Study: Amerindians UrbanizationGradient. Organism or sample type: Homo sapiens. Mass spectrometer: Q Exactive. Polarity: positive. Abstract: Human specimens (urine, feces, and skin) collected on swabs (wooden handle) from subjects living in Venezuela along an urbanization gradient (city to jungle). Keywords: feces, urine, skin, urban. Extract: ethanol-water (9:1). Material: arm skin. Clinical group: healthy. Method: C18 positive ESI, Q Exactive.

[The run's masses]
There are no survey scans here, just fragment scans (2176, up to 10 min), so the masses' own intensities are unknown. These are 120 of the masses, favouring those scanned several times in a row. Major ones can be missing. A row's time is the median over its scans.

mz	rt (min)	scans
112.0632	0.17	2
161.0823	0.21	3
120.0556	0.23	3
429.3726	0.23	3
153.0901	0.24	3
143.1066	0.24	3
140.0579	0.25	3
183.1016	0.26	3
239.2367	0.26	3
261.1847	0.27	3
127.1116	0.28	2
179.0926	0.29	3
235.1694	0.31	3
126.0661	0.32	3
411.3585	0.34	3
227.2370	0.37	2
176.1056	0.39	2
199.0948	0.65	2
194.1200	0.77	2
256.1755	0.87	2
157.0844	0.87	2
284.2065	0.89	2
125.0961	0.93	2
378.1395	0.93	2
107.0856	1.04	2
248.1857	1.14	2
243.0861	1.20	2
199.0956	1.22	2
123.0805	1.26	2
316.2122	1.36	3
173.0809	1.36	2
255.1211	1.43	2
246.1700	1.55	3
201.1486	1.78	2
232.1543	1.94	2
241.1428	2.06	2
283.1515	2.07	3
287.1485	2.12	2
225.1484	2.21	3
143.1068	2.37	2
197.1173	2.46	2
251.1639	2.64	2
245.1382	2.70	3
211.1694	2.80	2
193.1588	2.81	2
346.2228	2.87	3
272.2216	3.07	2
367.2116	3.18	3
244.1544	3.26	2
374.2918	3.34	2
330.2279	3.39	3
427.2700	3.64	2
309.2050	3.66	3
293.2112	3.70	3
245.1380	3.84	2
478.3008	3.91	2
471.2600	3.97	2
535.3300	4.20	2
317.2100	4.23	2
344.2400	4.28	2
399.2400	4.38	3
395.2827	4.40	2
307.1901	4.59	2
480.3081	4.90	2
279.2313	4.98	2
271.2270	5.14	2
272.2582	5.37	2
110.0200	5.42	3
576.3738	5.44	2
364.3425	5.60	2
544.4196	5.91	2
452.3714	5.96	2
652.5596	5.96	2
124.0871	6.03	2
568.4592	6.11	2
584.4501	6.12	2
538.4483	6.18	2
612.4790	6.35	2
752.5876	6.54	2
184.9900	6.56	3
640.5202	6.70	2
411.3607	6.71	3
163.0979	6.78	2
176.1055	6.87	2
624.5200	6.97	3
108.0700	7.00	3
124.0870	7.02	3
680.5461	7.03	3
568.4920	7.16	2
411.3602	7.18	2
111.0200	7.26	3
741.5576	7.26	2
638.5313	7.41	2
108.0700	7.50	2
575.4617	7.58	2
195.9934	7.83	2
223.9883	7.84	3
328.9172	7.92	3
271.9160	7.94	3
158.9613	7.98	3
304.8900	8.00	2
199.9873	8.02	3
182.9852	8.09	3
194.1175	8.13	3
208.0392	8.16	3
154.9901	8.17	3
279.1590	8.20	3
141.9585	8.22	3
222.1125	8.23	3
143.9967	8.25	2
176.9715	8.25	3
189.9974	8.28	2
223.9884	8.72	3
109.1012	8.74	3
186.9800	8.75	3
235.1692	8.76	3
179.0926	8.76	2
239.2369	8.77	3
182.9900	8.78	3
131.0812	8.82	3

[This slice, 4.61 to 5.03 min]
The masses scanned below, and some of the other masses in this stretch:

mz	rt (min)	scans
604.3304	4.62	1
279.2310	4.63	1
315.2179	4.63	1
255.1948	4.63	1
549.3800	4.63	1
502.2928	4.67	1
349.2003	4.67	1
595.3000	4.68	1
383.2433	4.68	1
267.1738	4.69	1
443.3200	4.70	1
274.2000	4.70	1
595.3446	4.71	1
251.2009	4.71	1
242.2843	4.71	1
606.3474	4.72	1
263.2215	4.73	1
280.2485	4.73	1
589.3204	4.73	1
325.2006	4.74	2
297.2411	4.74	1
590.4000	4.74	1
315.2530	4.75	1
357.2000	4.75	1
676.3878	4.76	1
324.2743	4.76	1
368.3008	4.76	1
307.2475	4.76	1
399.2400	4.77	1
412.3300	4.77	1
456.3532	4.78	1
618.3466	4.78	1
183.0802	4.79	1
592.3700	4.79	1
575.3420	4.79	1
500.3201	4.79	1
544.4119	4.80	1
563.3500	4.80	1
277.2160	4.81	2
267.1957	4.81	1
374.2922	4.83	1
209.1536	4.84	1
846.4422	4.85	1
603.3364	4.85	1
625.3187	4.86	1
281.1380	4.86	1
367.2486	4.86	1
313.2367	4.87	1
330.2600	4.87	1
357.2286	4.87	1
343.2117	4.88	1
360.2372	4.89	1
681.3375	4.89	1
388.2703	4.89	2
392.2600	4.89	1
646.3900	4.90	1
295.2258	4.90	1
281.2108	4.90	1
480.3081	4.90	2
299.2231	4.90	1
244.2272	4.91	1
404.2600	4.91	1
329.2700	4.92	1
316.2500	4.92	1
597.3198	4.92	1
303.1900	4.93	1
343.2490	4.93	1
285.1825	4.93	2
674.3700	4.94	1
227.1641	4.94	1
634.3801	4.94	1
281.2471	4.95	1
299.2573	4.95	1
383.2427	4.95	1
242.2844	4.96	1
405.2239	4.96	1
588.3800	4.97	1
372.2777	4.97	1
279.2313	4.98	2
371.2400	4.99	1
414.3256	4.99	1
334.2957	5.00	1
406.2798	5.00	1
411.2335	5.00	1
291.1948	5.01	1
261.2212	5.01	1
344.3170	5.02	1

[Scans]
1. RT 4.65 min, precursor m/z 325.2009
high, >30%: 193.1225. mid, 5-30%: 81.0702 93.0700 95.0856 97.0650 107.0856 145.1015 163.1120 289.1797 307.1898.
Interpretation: Likely formula C18H28O5 ([M+H]+, ion C18H29O5+). Estimated probability 0.75.
Peak assignments:
- 81.0702 C6H9+
- 93.0700 C7H9+
- 95.0856 C7H11+
- 97.0650 C6H9O+
- 107.0856 C8H11+
- 145.1015 C11H13+
- 163.1120 C11H15O+
- 193.1225 C12H17O2+
- 289.1797 C18H25O3+ (2 H2O lost)
- 307.1898 C18H27O4+ (H2O lost)

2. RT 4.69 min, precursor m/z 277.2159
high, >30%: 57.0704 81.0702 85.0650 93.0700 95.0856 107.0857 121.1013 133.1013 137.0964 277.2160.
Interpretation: The ion is C18H29O2+. Estimated probability 1.00.
Peak assignments:
- 57.0704 C4H9+
- 81.0702 C6H9+
- 85.0650 C5H9O+
- 93.0700 C7H9+
- 95.0856 C7H11+
- 107.0857 C8H11+
- 137.0964 C9H13O+
- 277.2160 C18H29O2+ precursor

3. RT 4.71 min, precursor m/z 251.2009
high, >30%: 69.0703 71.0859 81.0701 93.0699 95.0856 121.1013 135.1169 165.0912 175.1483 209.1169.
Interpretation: The ion is C16H27O2+. Estimated probability 1.00.
Peak assignments:
- 69.0703 C5H9+
- 71.0859 C5H11+
- 81.0701 C6H9+
- 93.0699 C7H9+
- 95.0856 C7H11+
- 135.1169 C10H15+
- 165.0912 C10H13O2+ (C6H14 lost)
- 175.1483 C13H19+ (C3H8O2 lost)

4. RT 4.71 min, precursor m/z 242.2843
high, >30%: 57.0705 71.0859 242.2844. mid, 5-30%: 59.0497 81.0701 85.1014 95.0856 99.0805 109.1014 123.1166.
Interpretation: The ion is C16H36N+. Estimated probability 1.00.
Peak assignments:
- 57.0705 C4H9+
- 71.0859 C5H11+
- 85.1014 C6H13+
- 242.2844 C16H36N+ precursor

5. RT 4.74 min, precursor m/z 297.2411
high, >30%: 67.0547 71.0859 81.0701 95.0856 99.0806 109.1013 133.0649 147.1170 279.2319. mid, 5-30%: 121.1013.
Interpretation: The ion is C18H33O3+. Estimated probability 1.00.
Peak assignments:
- 67.0547 C5H7+
- 71.0859 C5H11+
- 81.0701 C6H9+
- 95.0856 C7H11+
- 99.0806 C6H11O+
- 109.1013 C8H13+
- 133.0649 C9H9O+
- 147.1170 C11H15+
- 279.2319 C18H31O2+ (H2O lost)

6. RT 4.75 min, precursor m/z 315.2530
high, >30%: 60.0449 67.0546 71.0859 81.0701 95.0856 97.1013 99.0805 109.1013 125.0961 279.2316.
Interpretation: Likely formula C18H34O4 ([M+H]+, ion C18H35O4+). Estimated probability 0.96. Likely class: Fatty Acyls.
Peak assignments:
- 67.0546 C5H7+
- 71.0859 C5H11+
- 81.0701 C6H9+
- 95.0856 C7H11+
- 97.1013 C7H13+
- 99.0805 C6H11O+
- 109.1013 C8H13+
- 279.2316 C18H31O2+ (2 H2O lost)

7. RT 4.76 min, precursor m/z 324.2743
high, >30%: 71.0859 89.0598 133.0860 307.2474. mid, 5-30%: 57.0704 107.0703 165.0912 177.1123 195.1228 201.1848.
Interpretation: Tentatively CCCCCCCCOCCOCCOCCOCCO (C16H34O5, [M+NH4]+). Estimated probability 0.65. Likely class: Organooxygen compounds.
Peak assignments:
- 57.0704 C4H9+
- 71.0859 C5H11+
- 89.0598 C4H9O2+
- 107.0703 C4H11O3+
- 177.1123 C8H17O4+
- 195.1228 C8H19O5+
- 307.2474 C16H35O5+ (NH3 lost)
Possible structures for C16H34O5 [M+NH4]+ (probability):
- CCCCCCCCOCCOCCOCCOCCO: 0.65
- something else: 0.35

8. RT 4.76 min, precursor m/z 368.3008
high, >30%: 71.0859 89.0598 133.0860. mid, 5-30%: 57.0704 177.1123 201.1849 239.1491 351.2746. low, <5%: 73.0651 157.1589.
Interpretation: Likely formula C18H38O6 ([M+NH4]+, ion C18H42NO6+). Estimated probability 1.00. Likely class: Organooxygen compounds.
Peak assignments:
- 57.0704 C4H9+
- 71.0859 C5H11+
- 73.0651 C4H9O+
- 89.0598 C4H9O2+
- 157.1589 C10H21O+
- 177.1123 C8H17O4+
- 201.1849 C12H25O2+
- 239.1491 C10H23O6+
- 351.2746 C18H39O6+ (NH3 lost)
Possible structures for C18H38O6 [M+NH4]+ (probability):
- 3,6,9,12,15-Pentaoxatricosan-1-ol, CCCCCCCCOCCOCCOCCOCCOCCO: 0.29
- CCC(C)CCCCOCCOCCOCCOCCOCCO: 0.11
- something else: 0.60

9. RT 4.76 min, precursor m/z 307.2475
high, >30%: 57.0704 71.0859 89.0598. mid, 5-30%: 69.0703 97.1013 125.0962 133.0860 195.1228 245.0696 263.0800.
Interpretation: Elutes with scan 7, and the two masses fit one molecule, C16H34O5, as [M+NH4]+ there and [M+H]+ here. So this ion is probably C16H35O5+.
Peak assignments:
- 57.0704 C4H9+
- 69.0703 C5H9+
- 71.0859 C5H11+
- 89.0598 C4H9O2+
- 97.1013 C7H13+
- 195.1228 C8H19O5+

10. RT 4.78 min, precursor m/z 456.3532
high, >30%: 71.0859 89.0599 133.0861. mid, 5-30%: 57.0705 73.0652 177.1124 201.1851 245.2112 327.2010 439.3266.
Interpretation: Likely formula C22H46O8 ([M+NH4]+, ion C22H50NO8+). Estimated probability 1.00. Likely class: Organooxygen compounds.
Peak assignments:
- 57.0705 C4H9+
- 71.0859 C5H11+
- 73.0652 C4H9O+
- 89.0599 C4H9O2+
- 177.1124 C8H17O4+
- 201.1851 C12H25O2+
- 245.2112 C14H29O3+
- 327.2010 C14H31O8+
- 439.3266 C22H47O8+ (NH3 lost)
Possible structures for C22H46O8 [M+NH4]+ (probability):
- CCCCCCCCOCCOCCOCCOCCOCCOCCOCCO: 0.37
- CCCCC(CC)COCCOCCOCCOCCOCCOCCOCCO: 0.06
- something else: 0.57

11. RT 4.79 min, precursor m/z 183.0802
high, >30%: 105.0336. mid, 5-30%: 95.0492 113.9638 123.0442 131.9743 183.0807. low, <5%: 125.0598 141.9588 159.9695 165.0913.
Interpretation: C13H10O, seen as [M+H]+; assigned to Benzophenone, O=C(c1ccccc1)c1ccccc1. Estimated probability 0.95. Likely class: Benzene and substituted derivatives.
Peak assignments:
- 95.0492 C6H7O+ (C7H4 lost)
- 105.0336 C7H5O+ benzoyl
- 183.0807 C13H11O+ precursor
Possible structures for C13H10O [M+H]+ (probability):
- Benzophenone, O=C(c1ccccc1)c1ccccc1: 0.95
- something else: 0.05

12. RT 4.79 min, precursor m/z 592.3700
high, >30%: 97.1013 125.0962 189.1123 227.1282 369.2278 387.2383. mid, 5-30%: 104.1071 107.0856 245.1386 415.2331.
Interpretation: The ion is C29H54NO11+. Estimated probability 1.00.
Peak assignments:
- 97.1013 C7H13+
- 107.0856 C8H11+
- 189.1123 C9H17O4+
- 227.1282 C12H19O4+
- 245.1386 C12H21O5+
- 369.2278 C20H33O6+
- 387.2383 C20H35O7+
- 415.2331 C21H35O8+

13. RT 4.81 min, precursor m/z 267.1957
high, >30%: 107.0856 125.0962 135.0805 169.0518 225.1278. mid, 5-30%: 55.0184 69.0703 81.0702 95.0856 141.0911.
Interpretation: The ion is C16H27O3+. Estimated probability 0.99.
Peak assignments:
- 55.0184 C3H3O+
- 69.0703 C5H9+
- 81.0702 C6H9+
- 95.0856 C7H11+
- 107.0856 C8H11+
- 135.0805 C9H11O+
- 141.0911 C8H13O2+

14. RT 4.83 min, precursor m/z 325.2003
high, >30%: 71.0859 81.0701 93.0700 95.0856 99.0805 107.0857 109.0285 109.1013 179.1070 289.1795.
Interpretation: The ion is C18H29O5+. Estimated probability 0.96.
Peak assignments:
- 71.0859 C5H11+
- 81.0701 C6H9+
- 93.0700 C7H9+
- 95.0856 C7H11+
- 99.0805 C6H11O+
- 107.0857 C8H11+
- 109.0285 C6H5O2+
- 109.1013 C8H13+
- 179.1070 C11H15O2+
- 289.1795 C18H25O3+ (2 H2O lost)

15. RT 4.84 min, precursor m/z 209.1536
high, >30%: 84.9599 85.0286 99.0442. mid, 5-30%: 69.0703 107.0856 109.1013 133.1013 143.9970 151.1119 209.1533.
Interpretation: The ion is C13H21O2+. Estimated probability 1.00.
Peak assignments:
- 69.0703 C5H9+
- 85.0286 C4H5O2+
- 99.0442 C5H7O2+
- 107.0856 C8H11+
- 109.1013 C8H13+
- 151.1119 C10H15O+ (C3H6O lost)
- 209.1533 C13H21O2+ precursor

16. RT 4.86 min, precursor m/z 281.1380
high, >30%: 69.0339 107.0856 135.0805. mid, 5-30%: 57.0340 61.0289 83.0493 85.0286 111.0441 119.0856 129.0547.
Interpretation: The ion is C15H21O5+. Estimated probability 1.00.
Peak assignments:
- 57.0340 C3H5O+
- 61.0289 C2H5O2+
- 69.0339 C4H5O+
- 83.0493 C5H7O+
- 85.0286 C4H5O2+
- 107.0856 C8H11+
- 111.0441 C6H7O2+
- 119.0856 C9H11+
- 129.0547 C6H9O3+
- 135.0805 C9H11O+
Possible structures for C15H22O6 [M+H-H2O]+ (probability):
- Cc1ccc(C2OC(CO)C(O)C(C(O)CO)O2)cc1C: 0.27
- Cc1ccc(C2OCC(O)C(C(O)C(O)CO)O2)cc1C: 0.09
- Cc1ccc(C2OCC(O)C(C(O)C(O)CO)O2)c(C)c1: 0.07
- something else: 0.57

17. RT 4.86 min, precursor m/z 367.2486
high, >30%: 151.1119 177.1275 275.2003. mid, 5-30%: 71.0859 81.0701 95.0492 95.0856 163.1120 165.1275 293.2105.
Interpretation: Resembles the [M+H-H2O]+ spectrum of FA 18:2;O3 (m/z 311.2217); the precursor differs by +C3H4O. Ion formula C21H35O5+. The formula is firmer than the structure.
Peak assignments:
- 81.0701 C6H9+
- 95.0492 C6H7O+
- 95.0856 C7H11+
- 151.1119 C10H15O+
- 163.1120 C11H15O+
- 165.1275 C11H17O+
- 177.1275 C12H17O+
- 275.2003 C18H27O2+ (C3H8O3 lost)
- 293.2105 C18H29O3+ (C3H6O2 lost)

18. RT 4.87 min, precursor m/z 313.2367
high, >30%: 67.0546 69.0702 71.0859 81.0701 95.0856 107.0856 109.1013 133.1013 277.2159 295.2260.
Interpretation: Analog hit: FA 18:2;O3 | [M+H-H2O]+ | delta +2.0157 | +H2. That gives C18H33O4+. Reads as two more hydrogens (a reduced form). Treat the relationship as a lead only.
Peak assignments:
- 67.0546 C5H7+
- 69.0702 C5H9+
- 71.0859 C5H11+
- 81.0701 C6H9+
- 95.0856 C7H11+
- 107.0856 C8H11+
- 109.1013 C8H13+
- 277.2159 C18H29O2+ (2 H2O lost)
- 295.2260 C18H31O3+ (H2O lost)

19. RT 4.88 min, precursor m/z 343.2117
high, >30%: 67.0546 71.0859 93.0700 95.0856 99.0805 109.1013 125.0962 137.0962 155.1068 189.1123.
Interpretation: The ion is C18H31O6+. Estimated probability 0.96.
Peak assignments:
- 67.0546 C5H7+
- 71.0859 C5H11+
- 93.0700 C7H9+
- 95.0856 C7H11+
- 99.0805 C6H11O+
- 109.1013 C8H13+
- 137.0962 C9H13O+
- 155.1068 C9H15O2+
- 189.1123 C9H17O4+

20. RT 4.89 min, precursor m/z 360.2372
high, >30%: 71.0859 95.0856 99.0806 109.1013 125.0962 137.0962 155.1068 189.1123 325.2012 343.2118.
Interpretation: Likely formula C18H30O6 ([M+NH4]+, ion C18H34NO6+). Estimated probability 0.94.
Peak assignments:
- 71.0859 C5H11+
- 95.0856 C7H11+
- 99.0806 C6H11O+
- 109.1013 C8H13+
- 137.0962 C9H13O+
- 155.1068 C9H15O2+
- 189.1123 C9H17O4+
- 325.2012 C18H29O5+ (H2O + NH3 lost)
- 343.2118 C18H31O6+ (NH3 lost)

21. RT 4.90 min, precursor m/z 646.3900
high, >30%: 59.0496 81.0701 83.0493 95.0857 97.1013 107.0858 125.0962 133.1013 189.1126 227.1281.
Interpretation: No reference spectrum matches. No confident formula. By mass alone: 107.0858 C8H11+, 97.1013 C7H13+, 95.0857 C7H11+, 83.0493 C5H7O+, 81.0701 C6H9+, 59.0496 C3H7O+.

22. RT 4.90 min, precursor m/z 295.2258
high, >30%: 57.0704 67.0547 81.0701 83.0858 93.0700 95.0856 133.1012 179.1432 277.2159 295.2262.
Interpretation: The ion is C18H31O3+. Estimated probability 1.00.
Peak assignments:
- 57.0704 C4H9+
- 67.0547 C5H7+
- 81.0701 C6H9+
- 83.0858 C6H11+
- 93.0700 C7H9+
- 95.0856 C7H11+
- 179.1432 C12H19O+
- 277.2159 C18H29O2+ (H2O lost)
- 295.2262 C18H31O3+ precursor

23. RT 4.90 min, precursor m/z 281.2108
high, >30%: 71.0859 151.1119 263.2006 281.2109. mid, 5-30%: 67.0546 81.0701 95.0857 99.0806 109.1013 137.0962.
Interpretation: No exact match. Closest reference: FA 18:3;O2 ([M+H-H2O]+ 293.2111), shifted by -12.0000 (-C). That gives C17H29O3+. The link is tentative.
Peak assignments:
- 67.0546 C5H7+
- 71.0859 C5H11+
- 81.0701 C6H9+
- 95.0857 C7H11+
- 99.0806 C6H11O+
- 109.1013 C8H13+
- 137.0962 C9H13O+
- 151.1119 C10H15O+
- 263.2006 C17H27O2+ (H2O lost)
- 281.2109 C17H29O3+ precursor

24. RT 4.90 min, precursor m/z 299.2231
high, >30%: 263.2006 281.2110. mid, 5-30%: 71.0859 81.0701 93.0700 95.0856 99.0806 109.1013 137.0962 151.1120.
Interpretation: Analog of FA 18:2;O; mass difference +1.9793, +O -CH2. Formula C17H30O4, [M+H]+. The scaffold is a hypothesis.
Peak assignments:
- 71.0859 C5H11+
- 81.0701 C6H9+
- 93.0700 C7H9+
- 95.0856 C7H11+
- 99.0806 C6H11O+
- 109.1013 C8H13+
- 137.0962 C9H13O+
- 151.1120 C10H15O+
- 263.2006 C17H27O2+ (2 H2O lost)
- 281.2110 C17H29O3+ (H2O lost)

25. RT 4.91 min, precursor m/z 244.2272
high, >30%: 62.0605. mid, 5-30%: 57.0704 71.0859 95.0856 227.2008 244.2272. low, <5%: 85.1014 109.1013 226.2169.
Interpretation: Level 2: N-lauroylethanolamine | C14H29NO2 | [M+H]+ | CCCCCCCCCCCC(=O)NCCO Shorthand NAE 12:0. Chain, branch and double-bond positions are not determined. Belongs to Organic nitrogen compounds / Organonitrogen compounds.
Peak assignments:
- 57.0704 C4H9+
- 62.0605 C2H8NO+
- 71.0859 C5H11+
- 95.0856 C7H11+
- 109.1013 C8H13+
- 226.2169 C14H28NO+ (H2O lost)
- 227.2008 C14H27O2+ (NH3 lost)
- 244.2272 C14H30NO2+ precursor

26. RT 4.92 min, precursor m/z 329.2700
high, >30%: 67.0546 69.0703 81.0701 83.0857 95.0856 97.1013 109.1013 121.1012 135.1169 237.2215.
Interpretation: [M+H]+ of MG 16:1, C19H36O4. Estimated probability 0.97.
Peak assignments:
- 67.0546 C5H7+
- 69.0703 C5H9+
- 81.0701 C6H9+
- 83.0857 C6H11+
- 95.0856 C7H11+
- 97.1013 C7H13+
- 109.1013 C8H13+
- 135.1169 C10H15+
- 237.2215 C16H29O+ (C3H8O3 lost)

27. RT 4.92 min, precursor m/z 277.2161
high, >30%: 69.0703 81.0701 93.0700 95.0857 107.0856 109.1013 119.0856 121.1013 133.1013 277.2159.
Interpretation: The ion is C18H29O2+. Estimated probability 1.00.
Peak assignments:
- 69.0703 C5H9+
- 81.0701 C6H9+
- 93.0700 C7H9+
- 95.0857 C7H11+
- 107.0856 C8H11+
- 109.1013 C8H13+
- 119.0856 C9H11+
- 277.2159 C18H29O2+ precursor

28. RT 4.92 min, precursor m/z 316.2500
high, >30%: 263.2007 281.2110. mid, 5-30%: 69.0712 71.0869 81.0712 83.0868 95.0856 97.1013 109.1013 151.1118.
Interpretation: Comes out with scan 24, and together they fit one molecule, C17H30O4, as [M+H]+ there and [M+NH4]+ here. That would make the ion C17H34NO4+.
Peak assignments:
- 95.0856 C7H11+
- 97.1013 C7H13+
- 109.1013 C8H13+
- 151.1118 C10H15O+
- 263.2007 C17H27O2+ (2 H2O + NH3 lost)
- 281.2110 C17H29O3+ (H2O + NH3 lost)

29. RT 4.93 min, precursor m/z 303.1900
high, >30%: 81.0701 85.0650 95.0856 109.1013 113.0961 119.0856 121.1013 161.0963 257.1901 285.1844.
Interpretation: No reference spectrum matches. No confident formula. By mass alone: 119.0856 C9H11+, 113.0961 C7H13O+, 109.1013 C8H13+, 95.0856 C7H11+, 85.0650 C5H9O+, 81.0701 C6H9+.

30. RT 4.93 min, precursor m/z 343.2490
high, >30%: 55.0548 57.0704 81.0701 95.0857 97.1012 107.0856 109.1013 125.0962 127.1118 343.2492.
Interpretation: The ion is C19H35O5+. Estimated probability 1.00.
Peak assignments:
- 55.0548 C4H7+
- 57.0704 C4H9+
- 81.0701 C6H9+
- 95.0857 C7H11+
- 97.1012 C7H13+
- 107.0856 C8H11+
- 109.1013 C8H13+
- 127.1118 C8H15O+
- 343.2492 C19H35O5+ precursor

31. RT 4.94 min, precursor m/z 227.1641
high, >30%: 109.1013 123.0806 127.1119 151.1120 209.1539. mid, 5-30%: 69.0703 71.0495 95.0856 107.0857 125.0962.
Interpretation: Likely formula C13H22O3 ([M+H]+, ion C13H23O3+). Estimated probability 0.86.
Peak assignments:
- 69.0703 C5H9+
- 71.0495 C4H7O+
- 95.0856 C7H11+
- 107.0857 C8H11+
- 109.1013 C8H13+
- 127.1119 C8H15O+
- 151.1120 C10H15O+ (C3H8O2 lost)
- 209.1539 C13H21O2+ (H2O lost)
Possible structures for C13H22O3 [M+H]+ (probability):
- 6,6-dimethyl-2,5,10-undecanetrione, CC(=O)CCCC(C)(C)C(=O)CCC(C)=O: 0.19
- something else: 0.81

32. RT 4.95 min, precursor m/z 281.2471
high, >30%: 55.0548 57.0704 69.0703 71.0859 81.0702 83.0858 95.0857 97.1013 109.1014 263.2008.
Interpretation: The ion is C18H33O2+. Estimated probability 1.00. Likely class: Fatty Acyls.
Peak assignments:
- 55.0548 C4H7+
- 57.0704 C4H9+
- 69.0703 C5H9+
- 71.0859 C5H11+
- 81.0702 C6H9+
- 83.0858 C6H11+
- 95.0857 C7H11+
- 97.1013 C7H13+
- 109.1014 C8H13+

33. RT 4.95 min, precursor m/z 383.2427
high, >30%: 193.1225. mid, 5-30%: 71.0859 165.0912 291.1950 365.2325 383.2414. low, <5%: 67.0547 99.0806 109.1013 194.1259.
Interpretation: Best ion formula, uncertain: C21H35O6+. Estimated probability 0.78.
Peak assignments:
- 67.0547 C5H7+
- 71.0859 C5H11+
- 99.0806 C6H11O+
- 109.1013 C8H13+
- 165.0912 C10H13O2+
- 193.1225 C12H17O2+
- 291.1950 C18H27O3+ (C3H8O3 lost)
- 365.2325 C21H33O5+ (H2O lost)
- 383.2414 C21H35O6+ precursor

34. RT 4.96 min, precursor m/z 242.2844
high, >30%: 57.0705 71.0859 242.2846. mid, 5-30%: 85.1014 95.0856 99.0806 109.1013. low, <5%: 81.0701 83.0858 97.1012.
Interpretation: The ion is C16H36N+. Estimated probability 1.00. Likely class: Organonitrogen compounds.
Peak assignments:
- 57.0705 C4H9+
- 71.0859 C5H11+
- 83.0858 C6H11+
- 85.1014 C6H13+
- 97.1012 C7H13+
- 242.2846 C16H36N+ precursor

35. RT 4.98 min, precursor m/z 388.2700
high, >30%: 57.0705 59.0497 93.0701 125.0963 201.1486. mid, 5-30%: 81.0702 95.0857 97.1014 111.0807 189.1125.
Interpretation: Best ion formula, uncertain: C20H38NO6+. Estimated probability 0.63.
Peak assignments:
- 57.0705 C4H9+
- 59.0497 C3H7O+
- 81.0702 C6H9+
- 93.0701 C7H9+
- 95.0857 C7H11+
- 97.1014 C7H13+
- 111.0807 C7H11O+
- 189.1125 C9H17O4+
- 201.1486 C11H21O3+

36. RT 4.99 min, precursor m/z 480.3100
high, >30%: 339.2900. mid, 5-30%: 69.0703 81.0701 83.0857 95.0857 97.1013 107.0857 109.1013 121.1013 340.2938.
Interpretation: [M+H]+ of LPE 18:1, C23H46NO7P (rule-based lipid annotation).
Peak assignments:
- 69.0703 C5H9+
- 81.0701 C6H9+
- 83.0857 C6H11+
- 95.0857 C7H11+
- 97.1013 C7H13+
- 107.0857 C8H11+
- 109.1013 C8H13+
- 339.2900 C21H39O3+

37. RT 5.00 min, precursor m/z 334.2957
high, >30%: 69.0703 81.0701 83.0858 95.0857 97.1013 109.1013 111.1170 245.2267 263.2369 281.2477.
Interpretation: Formula C18H36O4, ion [M+NH4]+. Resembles 9,10-Dihydroxystearic acid (CCCCCCCCC(O)C(O)CCCCCCCC(=O)O) but not peak for peak; possibly an isomer. Lipid shorthand: FA 18:0;O2. Branching and double-bond position are not determined by this spectrum. Compound class: Lipids and lipid-like molecules > Fatty Acyls.
Peak assignments:
- 69.0703 C5H9+
- 81.0701 C6H9+
- 83.0858 C6H11+
- 95.0857 C7H11+
- 97.1013 C7H13+
- 109.1013 C8H13+
- 245.2267 C18H29+
- 263.2369 C18H31O+
- 281.2477 C18H33O2+ (2 H2O + NH3 lost)

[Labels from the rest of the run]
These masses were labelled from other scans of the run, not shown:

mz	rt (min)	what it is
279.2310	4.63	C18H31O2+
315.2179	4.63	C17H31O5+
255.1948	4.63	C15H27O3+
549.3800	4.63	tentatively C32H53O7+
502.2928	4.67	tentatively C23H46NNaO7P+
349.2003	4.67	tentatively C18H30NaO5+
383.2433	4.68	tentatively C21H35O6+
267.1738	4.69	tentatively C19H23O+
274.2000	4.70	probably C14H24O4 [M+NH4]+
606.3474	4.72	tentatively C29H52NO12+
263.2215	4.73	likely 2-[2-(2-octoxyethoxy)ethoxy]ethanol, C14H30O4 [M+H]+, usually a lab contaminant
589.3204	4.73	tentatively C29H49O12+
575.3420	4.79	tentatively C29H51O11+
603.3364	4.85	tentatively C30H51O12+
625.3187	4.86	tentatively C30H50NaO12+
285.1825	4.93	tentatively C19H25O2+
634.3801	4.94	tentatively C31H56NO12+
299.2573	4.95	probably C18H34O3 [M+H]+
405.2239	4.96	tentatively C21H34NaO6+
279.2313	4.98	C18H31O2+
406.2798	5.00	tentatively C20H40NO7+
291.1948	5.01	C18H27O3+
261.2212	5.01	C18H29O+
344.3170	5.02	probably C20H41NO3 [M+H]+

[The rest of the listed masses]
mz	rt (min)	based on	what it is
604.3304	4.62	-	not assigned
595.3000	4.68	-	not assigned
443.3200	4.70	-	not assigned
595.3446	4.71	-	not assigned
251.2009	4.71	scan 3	C16H27O2+
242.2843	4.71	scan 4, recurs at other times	C16H36N+ (perhaps background, or a peak's tail)
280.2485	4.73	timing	probably [M+NH4]+ of the molecule that gives 263.2215 (likely 2-[2-(2-octoxyethoxy)ethoxy]ethanol), usually a lab contaminant
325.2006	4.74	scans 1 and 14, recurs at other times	probably C18H28O5 [M+H]+ (perhaps background, or a peak's tail)
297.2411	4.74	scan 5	C18H33O3+
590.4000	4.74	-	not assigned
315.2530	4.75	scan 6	probably C18H34O4 [M+H]+
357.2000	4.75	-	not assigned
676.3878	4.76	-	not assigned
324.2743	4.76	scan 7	tentatively CCCCCCCCOCCOCCOCCOCCO, C16H34O5 [M+NH4]+, usually a lab contaminant
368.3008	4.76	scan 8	probably C18H38O6 [M+NH4]+
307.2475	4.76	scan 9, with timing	probably [M+H]+ of the molecule that gives 324.2743 (tentatively CCCCCCCCOCCOCCOCCOCCO), usually a lab contaminant
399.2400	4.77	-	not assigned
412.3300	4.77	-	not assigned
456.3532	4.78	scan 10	probably C22H46O8 [M+NH4]+
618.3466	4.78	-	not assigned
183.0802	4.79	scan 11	Benzophenone, C13H10O [M+H]+, usually a lab contaminant
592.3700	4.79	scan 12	C29H54NO11+
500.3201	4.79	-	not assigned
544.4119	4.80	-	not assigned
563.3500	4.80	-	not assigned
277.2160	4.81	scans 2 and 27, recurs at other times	C18H29O2+ (perhaps background, or a peak's tail)
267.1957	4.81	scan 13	C16H27O3+
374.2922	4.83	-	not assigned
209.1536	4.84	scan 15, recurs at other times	C13H21O2+ (perhaps background, or a peak's tail)
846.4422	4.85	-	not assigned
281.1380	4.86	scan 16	C15H21O5+
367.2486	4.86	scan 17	C21H35O5+
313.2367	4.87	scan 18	C18H33O4+
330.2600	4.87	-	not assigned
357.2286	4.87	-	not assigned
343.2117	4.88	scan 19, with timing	probably [M+H]+ of the molecule that gives 360.2372 (C18H30O6)
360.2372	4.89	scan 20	probably C18H30O6 [M+NH4]+
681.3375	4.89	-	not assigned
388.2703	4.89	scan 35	tentatively C20H38NO6+
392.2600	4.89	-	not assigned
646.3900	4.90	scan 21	not assigned
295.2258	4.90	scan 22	C18H31O3+
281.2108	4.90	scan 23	C17H29O3+
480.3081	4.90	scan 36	LPE 18:1, C23H46NO7P [M+H]+
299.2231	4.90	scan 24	probably C17H30O4 [M+H]+
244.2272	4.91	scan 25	putatively N-lauroylethanolamine or an isomer, C14H29NO2 [M+H]+
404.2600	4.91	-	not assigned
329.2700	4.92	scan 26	MG 16:1, C19H36O4 [M+H]+
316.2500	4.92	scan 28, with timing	probably [M+NH4]+ of the molecule that gives 299.2231 (C17H30O4)
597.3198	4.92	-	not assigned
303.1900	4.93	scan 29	not assigned
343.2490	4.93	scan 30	C19H35O5+
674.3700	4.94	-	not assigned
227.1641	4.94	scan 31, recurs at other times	probably C13H22O3 [M+H]+ (perhaps background, or a peak's tail)
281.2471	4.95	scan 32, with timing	probably [M+H-2H2O]+ of the molecule that gives 334.2957 (tentatively 9,10-Dihydroxystearic acid or an isomer)
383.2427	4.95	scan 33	tentatively C21H35O6+
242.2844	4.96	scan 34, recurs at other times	C16H36N+ (perhaps background, or a peak's tail)
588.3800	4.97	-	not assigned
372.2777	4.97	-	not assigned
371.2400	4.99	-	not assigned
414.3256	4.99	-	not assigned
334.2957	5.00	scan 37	tentatively 9,10-Dihydroxystearic acid or an isomer, C18H36O4 [M+NH4]+
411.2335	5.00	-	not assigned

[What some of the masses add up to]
- At 4.73 min, 2 masses probably come from one molecule, likely 2-[2-(2-octoxyethoxy)ethoxy]ethanol (C14H30O4), usually a lab contaminant: 263.2215 [M+H]+ and 280.2485 [M+NH4]+.
- At 4.76 min, 2 masses probably come from one molecule, tentatively CCCCCCCCOCCOCCOCCOCCO (C16H34O5), usually a lab contaminant: 324.2743 [M+NH4]+ and 307.2475 [M+H]+.
- At 4.89 min, 2 masses probably come from one molecule, C18H30O6: 360.2372 [M+NH4]+ and 343.2117 [M+H]+.
- At 4.90 min, 2 masses probably come from one molecule, C17H30O4: 299.2231 [M+H]+ and 316.2500 [M+NH4]+.
- At 5.00 min, 2 masses probably come from one molecule, tentatively 9,10-Dihydroxystearic acid or an isomer (C18H36O4): 334.2957 [M+NH4]+ and 281.2471 [M+H-2H2O]+.